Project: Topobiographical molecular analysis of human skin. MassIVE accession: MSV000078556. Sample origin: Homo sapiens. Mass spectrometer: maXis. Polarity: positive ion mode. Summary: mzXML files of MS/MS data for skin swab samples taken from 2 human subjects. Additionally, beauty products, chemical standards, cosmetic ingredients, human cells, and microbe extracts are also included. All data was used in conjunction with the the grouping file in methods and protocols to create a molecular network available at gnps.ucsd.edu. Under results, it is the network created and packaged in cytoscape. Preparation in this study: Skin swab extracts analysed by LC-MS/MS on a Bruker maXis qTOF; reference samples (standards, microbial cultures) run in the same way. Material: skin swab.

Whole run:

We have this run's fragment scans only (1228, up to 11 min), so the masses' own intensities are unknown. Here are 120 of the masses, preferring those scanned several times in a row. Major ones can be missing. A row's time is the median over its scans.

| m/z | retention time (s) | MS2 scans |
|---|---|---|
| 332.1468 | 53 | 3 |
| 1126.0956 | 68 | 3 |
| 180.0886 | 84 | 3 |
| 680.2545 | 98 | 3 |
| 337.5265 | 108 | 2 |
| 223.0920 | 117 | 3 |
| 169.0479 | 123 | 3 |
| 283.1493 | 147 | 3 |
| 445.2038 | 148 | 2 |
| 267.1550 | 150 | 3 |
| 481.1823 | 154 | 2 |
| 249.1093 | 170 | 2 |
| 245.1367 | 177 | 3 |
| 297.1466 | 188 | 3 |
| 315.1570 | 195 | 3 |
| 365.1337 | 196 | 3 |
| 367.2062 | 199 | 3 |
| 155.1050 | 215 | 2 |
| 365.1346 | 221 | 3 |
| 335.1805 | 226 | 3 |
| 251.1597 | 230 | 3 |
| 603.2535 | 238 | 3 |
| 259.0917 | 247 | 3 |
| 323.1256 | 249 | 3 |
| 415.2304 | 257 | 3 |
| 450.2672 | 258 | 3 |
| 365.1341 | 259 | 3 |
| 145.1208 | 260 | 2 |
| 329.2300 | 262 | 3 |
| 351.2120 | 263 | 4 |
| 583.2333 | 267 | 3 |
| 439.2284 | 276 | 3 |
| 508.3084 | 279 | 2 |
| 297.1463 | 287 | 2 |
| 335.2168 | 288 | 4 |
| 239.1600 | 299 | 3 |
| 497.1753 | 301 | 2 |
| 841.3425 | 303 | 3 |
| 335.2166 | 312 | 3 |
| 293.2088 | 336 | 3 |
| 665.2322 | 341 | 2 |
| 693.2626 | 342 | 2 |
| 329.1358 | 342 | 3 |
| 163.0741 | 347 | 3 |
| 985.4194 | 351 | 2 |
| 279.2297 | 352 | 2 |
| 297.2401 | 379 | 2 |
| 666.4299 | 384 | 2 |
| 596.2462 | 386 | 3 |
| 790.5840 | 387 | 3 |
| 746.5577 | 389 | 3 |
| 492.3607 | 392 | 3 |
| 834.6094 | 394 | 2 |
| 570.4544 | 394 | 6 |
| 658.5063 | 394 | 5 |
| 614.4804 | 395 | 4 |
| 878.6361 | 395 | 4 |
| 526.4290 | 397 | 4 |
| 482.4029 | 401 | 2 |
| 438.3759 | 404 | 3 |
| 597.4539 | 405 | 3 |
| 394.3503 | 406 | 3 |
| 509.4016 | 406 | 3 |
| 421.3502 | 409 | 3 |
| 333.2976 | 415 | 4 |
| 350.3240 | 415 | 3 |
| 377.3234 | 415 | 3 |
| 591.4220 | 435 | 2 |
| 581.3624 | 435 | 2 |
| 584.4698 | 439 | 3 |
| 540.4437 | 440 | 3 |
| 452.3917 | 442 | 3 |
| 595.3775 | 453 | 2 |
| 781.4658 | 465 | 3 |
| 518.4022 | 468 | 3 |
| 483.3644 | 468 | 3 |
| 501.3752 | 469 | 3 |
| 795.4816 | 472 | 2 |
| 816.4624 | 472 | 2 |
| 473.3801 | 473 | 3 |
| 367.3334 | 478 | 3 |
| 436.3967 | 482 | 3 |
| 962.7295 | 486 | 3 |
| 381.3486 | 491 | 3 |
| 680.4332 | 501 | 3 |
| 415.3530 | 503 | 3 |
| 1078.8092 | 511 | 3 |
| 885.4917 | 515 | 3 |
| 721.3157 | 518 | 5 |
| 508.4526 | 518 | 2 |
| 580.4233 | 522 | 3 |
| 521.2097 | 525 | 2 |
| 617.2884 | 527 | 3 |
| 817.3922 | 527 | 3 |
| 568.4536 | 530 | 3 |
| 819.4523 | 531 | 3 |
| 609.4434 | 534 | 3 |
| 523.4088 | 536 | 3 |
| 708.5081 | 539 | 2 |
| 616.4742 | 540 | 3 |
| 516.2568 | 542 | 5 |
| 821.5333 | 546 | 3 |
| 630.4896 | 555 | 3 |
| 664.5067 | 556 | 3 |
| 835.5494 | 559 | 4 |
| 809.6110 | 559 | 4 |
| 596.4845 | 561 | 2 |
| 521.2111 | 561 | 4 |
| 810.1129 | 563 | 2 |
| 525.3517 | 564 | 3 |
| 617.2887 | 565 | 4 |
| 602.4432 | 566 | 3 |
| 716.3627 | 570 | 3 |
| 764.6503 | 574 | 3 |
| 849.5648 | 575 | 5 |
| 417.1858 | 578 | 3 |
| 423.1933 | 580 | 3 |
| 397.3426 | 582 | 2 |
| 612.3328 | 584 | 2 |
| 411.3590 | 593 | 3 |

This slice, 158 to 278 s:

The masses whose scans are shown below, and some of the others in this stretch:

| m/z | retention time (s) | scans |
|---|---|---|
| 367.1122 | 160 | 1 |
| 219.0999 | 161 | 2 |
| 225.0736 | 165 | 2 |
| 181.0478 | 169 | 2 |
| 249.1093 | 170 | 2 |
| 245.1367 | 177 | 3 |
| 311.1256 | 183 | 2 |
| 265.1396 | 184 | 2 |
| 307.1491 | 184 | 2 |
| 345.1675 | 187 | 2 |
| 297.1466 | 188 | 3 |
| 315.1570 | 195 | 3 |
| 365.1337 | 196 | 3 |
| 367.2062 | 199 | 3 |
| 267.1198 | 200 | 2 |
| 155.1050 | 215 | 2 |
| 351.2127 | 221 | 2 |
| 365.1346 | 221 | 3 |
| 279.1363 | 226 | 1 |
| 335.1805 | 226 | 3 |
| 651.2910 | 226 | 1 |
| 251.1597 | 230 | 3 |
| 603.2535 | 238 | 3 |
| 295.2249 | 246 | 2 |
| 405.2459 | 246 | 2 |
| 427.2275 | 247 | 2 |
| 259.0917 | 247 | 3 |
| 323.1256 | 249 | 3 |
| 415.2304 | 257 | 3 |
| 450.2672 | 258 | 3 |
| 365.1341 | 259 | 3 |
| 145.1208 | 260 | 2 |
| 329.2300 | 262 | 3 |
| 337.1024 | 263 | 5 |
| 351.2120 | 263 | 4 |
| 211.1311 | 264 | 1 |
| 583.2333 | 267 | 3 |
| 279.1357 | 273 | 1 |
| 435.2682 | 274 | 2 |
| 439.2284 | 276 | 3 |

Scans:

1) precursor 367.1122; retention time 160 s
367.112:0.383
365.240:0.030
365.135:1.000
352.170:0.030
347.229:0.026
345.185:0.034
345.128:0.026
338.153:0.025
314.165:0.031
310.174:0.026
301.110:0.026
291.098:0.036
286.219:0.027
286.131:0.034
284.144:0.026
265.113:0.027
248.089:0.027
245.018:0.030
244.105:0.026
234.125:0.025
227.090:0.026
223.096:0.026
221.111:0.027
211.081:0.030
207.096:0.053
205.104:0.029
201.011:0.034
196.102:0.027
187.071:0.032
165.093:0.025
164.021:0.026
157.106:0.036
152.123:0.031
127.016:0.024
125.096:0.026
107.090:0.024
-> Ion formula probably C19H20NaO6+. Another ion of the same compound would help confirm this. Much of the strong signal is not assigned to this ion.

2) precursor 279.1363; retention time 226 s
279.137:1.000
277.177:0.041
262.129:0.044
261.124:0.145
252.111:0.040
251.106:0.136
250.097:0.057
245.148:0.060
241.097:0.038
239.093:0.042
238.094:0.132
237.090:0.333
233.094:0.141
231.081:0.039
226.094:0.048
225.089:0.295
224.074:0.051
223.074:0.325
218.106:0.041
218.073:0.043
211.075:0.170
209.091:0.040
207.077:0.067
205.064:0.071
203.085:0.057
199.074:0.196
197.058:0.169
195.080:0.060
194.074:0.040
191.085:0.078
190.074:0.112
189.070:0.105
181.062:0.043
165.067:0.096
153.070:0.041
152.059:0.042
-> The ion is C19H19O2+. Confidence 1.00.
Peak assignments:
  153.070 = C12H9+ (loss of C7H10O2)
  165.067 = C13H9+ (loss of C6H10O2)
  181.062 = C13H9O+ (loss of C6H10O)
  189.070 = C15H9+ (loss of C4H10O2)
  191.085 = C15H11+ (loss of C4H8O2)
  195.080 = C14H11O+ (loss of C5H8O)
  197.058 = C13H9O2+ (loss of C6H10)
  199.074 = C13H11O2+ (loss of C6H8)
  203.085 = C16H11+ (loss of C3H8O2)
  205.064 = C15H9O+ (loss of C4H10O)
  207.077 = C15H11O+ (loss of C4H8O)
  211.075 = C14H11O2+ (loss of C5H8)
  223.074 = C15H11O2+ (loss of C4H8)
  225.089 = C15H13O2+ (loss of C4H6)
  231.081 = C17H11O+
  233.094 = C17H13O+ (loss of C2H6O)
  237.090 = C16H13O2+ (loss of C3H6)
  251.106 = C17H15O2+ (loss of C2H4)
  261.124 = C19H17O+ (loss of H2O)
  279.137 = precursor

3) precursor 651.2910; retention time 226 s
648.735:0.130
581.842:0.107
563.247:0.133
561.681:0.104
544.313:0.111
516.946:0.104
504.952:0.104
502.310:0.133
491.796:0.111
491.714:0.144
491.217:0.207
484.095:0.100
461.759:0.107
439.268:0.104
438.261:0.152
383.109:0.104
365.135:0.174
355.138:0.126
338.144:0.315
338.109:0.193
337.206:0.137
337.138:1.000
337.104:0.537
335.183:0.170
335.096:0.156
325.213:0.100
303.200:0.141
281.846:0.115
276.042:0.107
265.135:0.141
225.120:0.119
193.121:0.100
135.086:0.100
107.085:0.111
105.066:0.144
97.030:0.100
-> Likely formula C19H22O4 ([2M+Na]+, ion C38H44NaO8+). Another ion of the same compound would help confirm this. Confidence 0.82.
Peak assignments:
  107.085 = C8H11+

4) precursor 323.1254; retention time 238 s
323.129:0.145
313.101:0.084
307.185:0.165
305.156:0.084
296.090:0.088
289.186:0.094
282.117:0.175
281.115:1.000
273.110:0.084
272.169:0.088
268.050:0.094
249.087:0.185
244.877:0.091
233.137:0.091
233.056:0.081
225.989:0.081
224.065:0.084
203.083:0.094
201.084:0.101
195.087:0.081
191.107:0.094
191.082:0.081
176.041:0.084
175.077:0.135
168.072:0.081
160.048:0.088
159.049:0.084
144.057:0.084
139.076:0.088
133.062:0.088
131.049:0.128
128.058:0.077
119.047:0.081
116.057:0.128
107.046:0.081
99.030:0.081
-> Ion formula probably C20H19O4+. This scan alone may not settle the call. Confidence 0.80.
Peak assignments:
  119.047 = C8H7O+
  131.049 = C9H7O+ (loss of C11H12O3)
  139.076 = C8H11O2+ (loss of C12H8O2)
  191.107 = C12H15O2+ (loss of C8H4O2)
  203.083 = C16H11+ (loss of C4H8O4)
  233.056 = C16H9O2+ (loss of C4H10O2)
  249.087 = C17H13O2+ (loss of C3H6O2)
  273.110 = C16H17O4+ (loss of C4H2)
  281.115 = C18H17O3+ (loss of C2H2O)
  323.129 = precursor

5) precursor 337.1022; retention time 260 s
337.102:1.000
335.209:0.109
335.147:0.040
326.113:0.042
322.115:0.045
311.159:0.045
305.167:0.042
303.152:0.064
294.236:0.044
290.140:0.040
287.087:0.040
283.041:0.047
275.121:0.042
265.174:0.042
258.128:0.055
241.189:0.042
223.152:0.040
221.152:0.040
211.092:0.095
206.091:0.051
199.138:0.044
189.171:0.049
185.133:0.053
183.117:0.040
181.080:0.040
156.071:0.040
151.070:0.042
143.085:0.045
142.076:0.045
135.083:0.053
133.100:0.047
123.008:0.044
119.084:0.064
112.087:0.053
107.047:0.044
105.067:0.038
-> Ion formula probably C18H18NaO5+. Another ion of the same compound would help confirm this.

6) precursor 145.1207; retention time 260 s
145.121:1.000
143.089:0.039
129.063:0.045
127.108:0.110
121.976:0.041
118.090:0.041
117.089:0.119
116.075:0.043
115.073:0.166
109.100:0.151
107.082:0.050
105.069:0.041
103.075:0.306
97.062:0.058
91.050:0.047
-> Likely formula C8H16O2 ([M+H]+, ion C8H17O2+). This scan alone may not settle the call. Confidence 0.74.
Possible structures for C8H16O2 [M+H]+ (probability):
  Valproic acid, CCCC(CCC)C(=O)O: 0.31
  Methyl heptanoate, CCCCCCC(=O)OC: 0.09
  octanoate, CCCCCCCC(=O)O: 0.08
  2-Methylheptanoic acid, CCCCCC(C)C(=O)O: 0.06
  2-Ethylhexanoic acid, CCCCC(CC)C(=O)O: 0.05
  none of these: 0.41
Peak assignments:
  103.075 = C5H11O2+ (loss of C3H6)
  109.100 = C8H13+ (loss of 2 H2O)
  115.073 = C6H11O2+ (loss of C2H6)
  117.089 = C6H13O2+ (loss of C2H4)
  145.121 = precursor

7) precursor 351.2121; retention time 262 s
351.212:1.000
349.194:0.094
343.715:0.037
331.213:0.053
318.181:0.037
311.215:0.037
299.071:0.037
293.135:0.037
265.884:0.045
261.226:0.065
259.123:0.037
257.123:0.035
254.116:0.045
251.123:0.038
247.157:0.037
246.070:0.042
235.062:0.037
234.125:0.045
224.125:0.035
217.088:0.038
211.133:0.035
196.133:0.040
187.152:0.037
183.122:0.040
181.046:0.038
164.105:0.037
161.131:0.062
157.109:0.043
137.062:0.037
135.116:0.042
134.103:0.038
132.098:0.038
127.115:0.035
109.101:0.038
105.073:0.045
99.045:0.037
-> Ion formula probably C18H32NaO5+. Another ion of the same compound would help confirm this.

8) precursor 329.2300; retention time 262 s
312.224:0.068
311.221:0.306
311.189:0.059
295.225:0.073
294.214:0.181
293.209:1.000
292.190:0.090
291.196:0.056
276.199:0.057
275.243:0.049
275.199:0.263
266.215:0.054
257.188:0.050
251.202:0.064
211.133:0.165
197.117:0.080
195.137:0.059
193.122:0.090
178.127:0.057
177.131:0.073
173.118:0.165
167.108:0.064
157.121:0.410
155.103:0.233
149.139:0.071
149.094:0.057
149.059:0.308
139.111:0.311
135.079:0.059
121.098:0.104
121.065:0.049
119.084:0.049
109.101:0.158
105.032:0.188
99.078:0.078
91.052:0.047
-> Ion formula probably C18H33O5+. This scan alone may not settle the call. Confidence 0.70.
Peak assignments:
  91.052 = C7H7+
  105.032 = C7H5O+
  109.101 = C8H13+
  119.084 = C9H11+
  121.065 = C8H9O+
  135.079 = C9H11O+
  139.111 = C9H15O+ (loss of C9H18O4)
  149.059 = C9H9O2+
  149.094 = C10H13O+
  157.121 = C9H17O2+ (loss of C9H16O3)
  173.118 = C9H17O3+ (loss of C9H16O2)
  195.137 = C12H19O2+ (loss of C6H14O3)
  197.117 = C11H17O3+ (loss of C7H16O2)
  211.133 = C12H19O3+ (loss of C6H14O2)
  257.188 = C18H25O+
  275.199 = C18H27O2+ (loss of 3 H2O)
  293.209 = C18H29O3+ (loss of 2 H2O)
  311.221 = C18H31O4+ (loss of H2O)

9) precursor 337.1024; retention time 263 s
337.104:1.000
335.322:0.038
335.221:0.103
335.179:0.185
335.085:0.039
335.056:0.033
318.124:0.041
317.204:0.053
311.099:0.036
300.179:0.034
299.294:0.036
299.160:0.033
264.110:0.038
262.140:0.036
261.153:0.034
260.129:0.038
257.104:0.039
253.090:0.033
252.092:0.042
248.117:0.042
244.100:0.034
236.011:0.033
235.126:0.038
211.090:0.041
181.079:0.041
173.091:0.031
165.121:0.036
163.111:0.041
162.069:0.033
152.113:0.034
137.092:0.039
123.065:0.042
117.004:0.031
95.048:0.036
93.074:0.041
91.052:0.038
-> Ion formula probably C18H18NaO5+. Another ion of the same compound would help confirm this.

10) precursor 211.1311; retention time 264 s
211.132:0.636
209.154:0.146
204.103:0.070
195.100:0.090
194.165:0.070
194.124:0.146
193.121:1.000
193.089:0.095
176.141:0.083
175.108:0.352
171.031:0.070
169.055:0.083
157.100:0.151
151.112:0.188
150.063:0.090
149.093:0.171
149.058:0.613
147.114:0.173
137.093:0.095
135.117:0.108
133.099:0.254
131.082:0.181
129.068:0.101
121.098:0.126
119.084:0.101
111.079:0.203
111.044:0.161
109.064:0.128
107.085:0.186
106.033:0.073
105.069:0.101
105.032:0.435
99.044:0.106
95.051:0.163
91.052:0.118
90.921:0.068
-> The ion is C12H19O3+. Confidence 0.93.
Peak assignments:
  99.044 = C5H7O2+ (loss of C7H12O)
  105.032 = C7H5O+
  105.069 = C8H9+ (loss of C4H10O3)
  107.085 = C8H11+ (loss of C4H8O3)
  109.064 = C7H9O+ (loss of C5H10O2)
  111.044 = C6H7O2+ (loss of C6H12O)
  111.079 = C7H11O+ (loss of C5H8O2)
  119.084 = C9H11+ (loss of C3H8O3)
  129.068 = C10H9+
  133.099 = C10H13+ (loss of C2H6O3)
  135.117 = C10H15+ (loss of C2H4O3)
  147.114 = C11H15+ (loss of CH2O2 + H2O)
  149.058 = C9H9O2+
  149.093 = C10H13O+ (loss of C2H6O2)
  151.112 = C10H15O+ (loss of C2H4O2)
  157.100 = C12H13+ (loss of 3 H2O)
  193.121 = C12H17O2+ (loss of H2O)
  195.100 = C11H15O3+ (loss of CH4)
  211.132 = precursor

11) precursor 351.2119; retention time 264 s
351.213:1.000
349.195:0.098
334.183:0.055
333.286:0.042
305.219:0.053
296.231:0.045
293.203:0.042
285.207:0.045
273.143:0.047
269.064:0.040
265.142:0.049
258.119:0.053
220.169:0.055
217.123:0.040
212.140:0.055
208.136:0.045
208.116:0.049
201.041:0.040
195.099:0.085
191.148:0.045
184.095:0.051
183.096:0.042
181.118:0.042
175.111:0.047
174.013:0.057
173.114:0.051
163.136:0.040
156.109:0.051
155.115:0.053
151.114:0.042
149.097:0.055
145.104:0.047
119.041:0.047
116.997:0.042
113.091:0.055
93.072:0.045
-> Ion formula probably C18H32NaO5+. Another ion of the same compound would help confirm this.

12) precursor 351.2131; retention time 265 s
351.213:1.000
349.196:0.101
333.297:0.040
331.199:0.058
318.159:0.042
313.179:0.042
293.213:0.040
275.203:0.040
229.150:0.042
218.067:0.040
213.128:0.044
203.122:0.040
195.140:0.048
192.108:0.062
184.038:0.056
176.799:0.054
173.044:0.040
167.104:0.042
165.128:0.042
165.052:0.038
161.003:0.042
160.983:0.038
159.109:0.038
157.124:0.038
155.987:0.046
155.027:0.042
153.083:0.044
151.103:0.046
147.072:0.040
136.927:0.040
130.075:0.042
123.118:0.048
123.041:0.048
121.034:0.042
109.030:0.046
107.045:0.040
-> Ion formula probably C18H32NaO5+. Another ion of the same compound would help confirm this.

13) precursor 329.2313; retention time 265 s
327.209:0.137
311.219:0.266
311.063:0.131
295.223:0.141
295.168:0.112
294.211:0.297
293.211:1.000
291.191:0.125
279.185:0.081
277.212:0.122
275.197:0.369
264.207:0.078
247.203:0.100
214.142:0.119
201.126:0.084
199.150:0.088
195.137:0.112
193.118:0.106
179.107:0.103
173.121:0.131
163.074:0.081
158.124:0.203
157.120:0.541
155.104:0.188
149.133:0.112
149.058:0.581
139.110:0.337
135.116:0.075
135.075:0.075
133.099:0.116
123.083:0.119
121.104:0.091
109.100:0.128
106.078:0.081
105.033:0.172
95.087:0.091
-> Ion formula probably C18H33O5+. Confidence 0.83.
Peak assignments:
  105.033 = C7H5O+
  109.100 = C8H13+
  133.099 = C10H13+
  135.116 = C10H15+ (loss of C8H18O5)
  139.110 = C9H15O+ (loss of C9H18O4)
  149.058 = C9H9O2+
  149.133 = C11H17+ (loss of C7H16O5)
  155.104 = C9H15O2+ (loss of C9H18O3)
  157.120 = C9H17O2+ (loss of C9H16O3)
  163.074 = C10H11O2+
  179.107 = C11H15O2+
  195.137 = C12H19O2+ (loss of C6H14O3)
  247.203 = C17H27O+
  275.197 = C18H27O2+ (loss of 3 H2O)
  293.211 = C18H29O3+ (loss of 2 H2O)
  311.219 = C18H31O4+ (loss of H2O)

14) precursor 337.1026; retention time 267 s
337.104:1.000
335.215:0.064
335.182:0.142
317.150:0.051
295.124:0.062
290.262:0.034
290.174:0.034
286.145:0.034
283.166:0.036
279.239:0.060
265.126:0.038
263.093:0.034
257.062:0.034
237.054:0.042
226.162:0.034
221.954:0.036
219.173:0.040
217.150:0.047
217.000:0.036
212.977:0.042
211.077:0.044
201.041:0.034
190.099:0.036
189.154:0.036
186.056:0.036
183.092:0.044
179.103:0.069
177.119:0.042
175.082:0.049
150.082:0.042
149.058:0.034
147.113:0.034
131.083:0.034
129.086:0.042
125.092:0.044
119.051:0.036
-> Ion formula probably C18H18NaO5+. Another ion of the same compound would help confirm this.

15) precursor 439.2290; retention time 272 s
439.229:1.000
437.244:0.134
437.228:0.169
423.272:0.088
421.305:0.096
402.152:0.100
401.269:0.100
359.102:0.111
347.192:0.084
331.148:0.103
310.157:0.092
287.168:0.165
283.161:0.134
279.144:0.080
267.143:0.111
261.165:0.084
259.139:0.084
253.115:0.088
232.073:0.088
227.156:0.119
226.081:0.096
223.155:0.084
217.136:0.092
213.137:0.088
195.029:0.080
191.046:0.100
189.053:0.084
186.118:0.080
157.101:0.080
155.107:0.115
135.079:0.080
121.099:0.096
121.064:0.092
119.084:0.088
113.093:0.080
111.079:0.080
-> Ion formula probably C21H36NaO8+. Another ion of the same compound would help confirm this.

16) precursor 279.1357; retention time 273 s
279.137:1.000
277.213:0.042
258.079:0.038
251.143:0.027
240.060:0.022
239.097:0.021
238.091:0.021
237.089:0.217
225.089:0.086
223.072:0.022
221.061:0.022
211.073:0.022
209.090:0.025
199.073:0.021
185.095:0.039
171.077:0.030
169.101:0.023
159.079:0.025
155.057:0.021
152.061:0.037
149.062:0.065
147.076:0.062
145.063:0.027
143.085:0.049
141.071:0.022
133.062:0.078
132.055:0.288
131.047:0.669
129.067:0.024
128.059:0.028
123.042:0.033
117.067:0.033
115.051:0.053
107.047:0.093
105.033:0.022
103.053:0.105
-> The ion is C19H19O2+. Confidence 0.99.
Possible structures (probability):
  Oc1ccc2cc1Oc1ccc(cc1)CCC=CC=CC2 as [M+H]+: 0.21
  Oc1ccc2cc1Oc1ccc(cc1)CCC=CC(O)CC2 as [M+H-H2O]+: 0.03
  none of these: 0.76
Peak assignments:
  103.053 = C8H7+ (loss of C11H12O2)
  107.047 = C7H7O+ (loss of C12H12O)
  117.067 = C9H9+ (loss of C10H10O2)
  123.042 = C7H7O2+ (loss of C12H12)
  131.047 = C9H7O+ (loss of C10H12O)
  143.085 = C11H11+ (loss of C8H8O2)
  185.095 = C13H13O+ (loss of C6H6O)
  225.089 = C15H13O2+ (loss of C4H6)
  237.089 = C16H13O2+ (loss of C3H6)
  279.137 = precursor

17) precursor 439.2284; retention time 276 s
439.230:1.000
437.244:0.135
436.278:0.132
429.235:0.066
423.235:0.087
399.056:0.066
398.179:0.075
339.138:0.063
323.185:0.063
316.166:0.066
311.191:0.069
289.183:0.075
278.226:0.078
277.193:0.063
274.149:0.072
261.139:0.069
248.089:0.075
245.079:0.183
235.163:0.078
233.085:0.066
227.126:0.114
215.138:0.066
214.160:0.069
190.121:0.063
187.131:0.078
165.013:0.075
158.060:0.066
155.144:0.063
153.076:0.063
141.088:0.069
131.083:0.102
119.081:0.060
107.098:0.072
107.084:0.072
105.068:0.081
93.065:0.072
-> Ion formula probably C21H36NaO8+. Another ion of the same compound would help confirm this.

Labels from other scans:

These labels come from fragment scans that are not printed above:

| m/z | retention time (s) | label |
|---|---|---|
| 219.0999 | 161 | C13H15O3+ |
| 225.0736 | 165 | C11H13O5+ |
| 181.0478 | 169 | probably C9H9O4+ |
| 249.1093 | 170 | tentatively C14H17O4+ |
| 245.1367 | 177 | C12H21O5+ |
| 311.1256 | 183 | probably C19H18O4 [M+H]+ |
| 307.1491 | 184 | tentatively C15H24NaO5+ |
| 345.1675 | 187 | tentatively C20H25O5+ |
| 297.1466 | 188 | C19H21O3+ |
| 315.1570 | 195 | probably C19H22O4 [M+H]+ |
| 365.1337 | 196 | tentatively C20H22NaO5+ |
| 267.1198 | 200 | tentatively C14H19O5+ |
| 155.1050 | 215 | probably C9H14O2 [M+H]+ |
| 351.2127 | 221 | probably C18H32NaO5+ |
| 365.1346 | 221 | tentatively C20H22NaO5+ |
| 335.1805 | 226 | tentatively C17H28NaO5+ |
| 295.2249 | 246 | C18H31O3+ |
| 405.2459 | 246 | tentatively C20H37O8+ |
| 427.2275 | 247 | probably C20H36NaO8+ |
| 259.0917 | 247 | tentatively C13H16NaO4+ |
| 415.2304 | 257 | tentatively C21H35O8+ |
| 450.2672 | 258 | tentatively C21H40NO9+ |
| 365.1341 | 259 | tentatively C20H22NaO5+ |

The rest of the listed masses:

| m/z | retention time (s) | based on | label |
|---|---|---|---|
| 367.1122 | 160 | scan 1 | tentatively C19H20NaO6+ (the spectrum may be mixed) |
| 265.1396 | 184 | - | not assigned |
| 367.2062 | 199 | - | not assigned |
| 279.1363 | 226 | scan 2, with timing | probably [M+H-2H2O]+ of the molecule that gives 651.2910 (C19H22O4) |
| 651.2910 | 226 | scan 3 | probably C19H22O4 [2M+Na]+ |
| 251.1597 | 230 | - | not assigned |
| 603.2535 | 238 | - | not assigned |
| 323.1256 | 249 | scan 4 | tentatively C20H19O4+ |
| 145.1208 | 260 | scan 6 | probably C8H16O2 [M+H]+ |
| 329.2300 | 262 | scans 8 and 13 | tentatively C18H33O5+ |
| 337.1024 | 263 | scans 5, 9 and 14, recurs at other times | tentatively C18H18NaO5+ (perhaps background, or a peak's tail) |
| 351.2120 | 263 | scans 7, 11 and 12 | tentatively C18H32NaO5+ |
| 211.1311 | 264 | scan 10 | C12H19O3+ |
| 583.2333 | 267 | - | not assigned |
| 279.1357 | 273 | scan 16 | C19H19O2+ |
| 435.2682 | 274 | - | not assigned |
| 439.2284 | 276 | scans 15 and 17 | tentatively C21H36NaO8+ |

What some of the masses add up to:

- At 226 s, 2 masses probably come from one molecule, C19H22O4: 651.2910 [2M+Na]+ and 279.1363 [M+H-2H2O]+.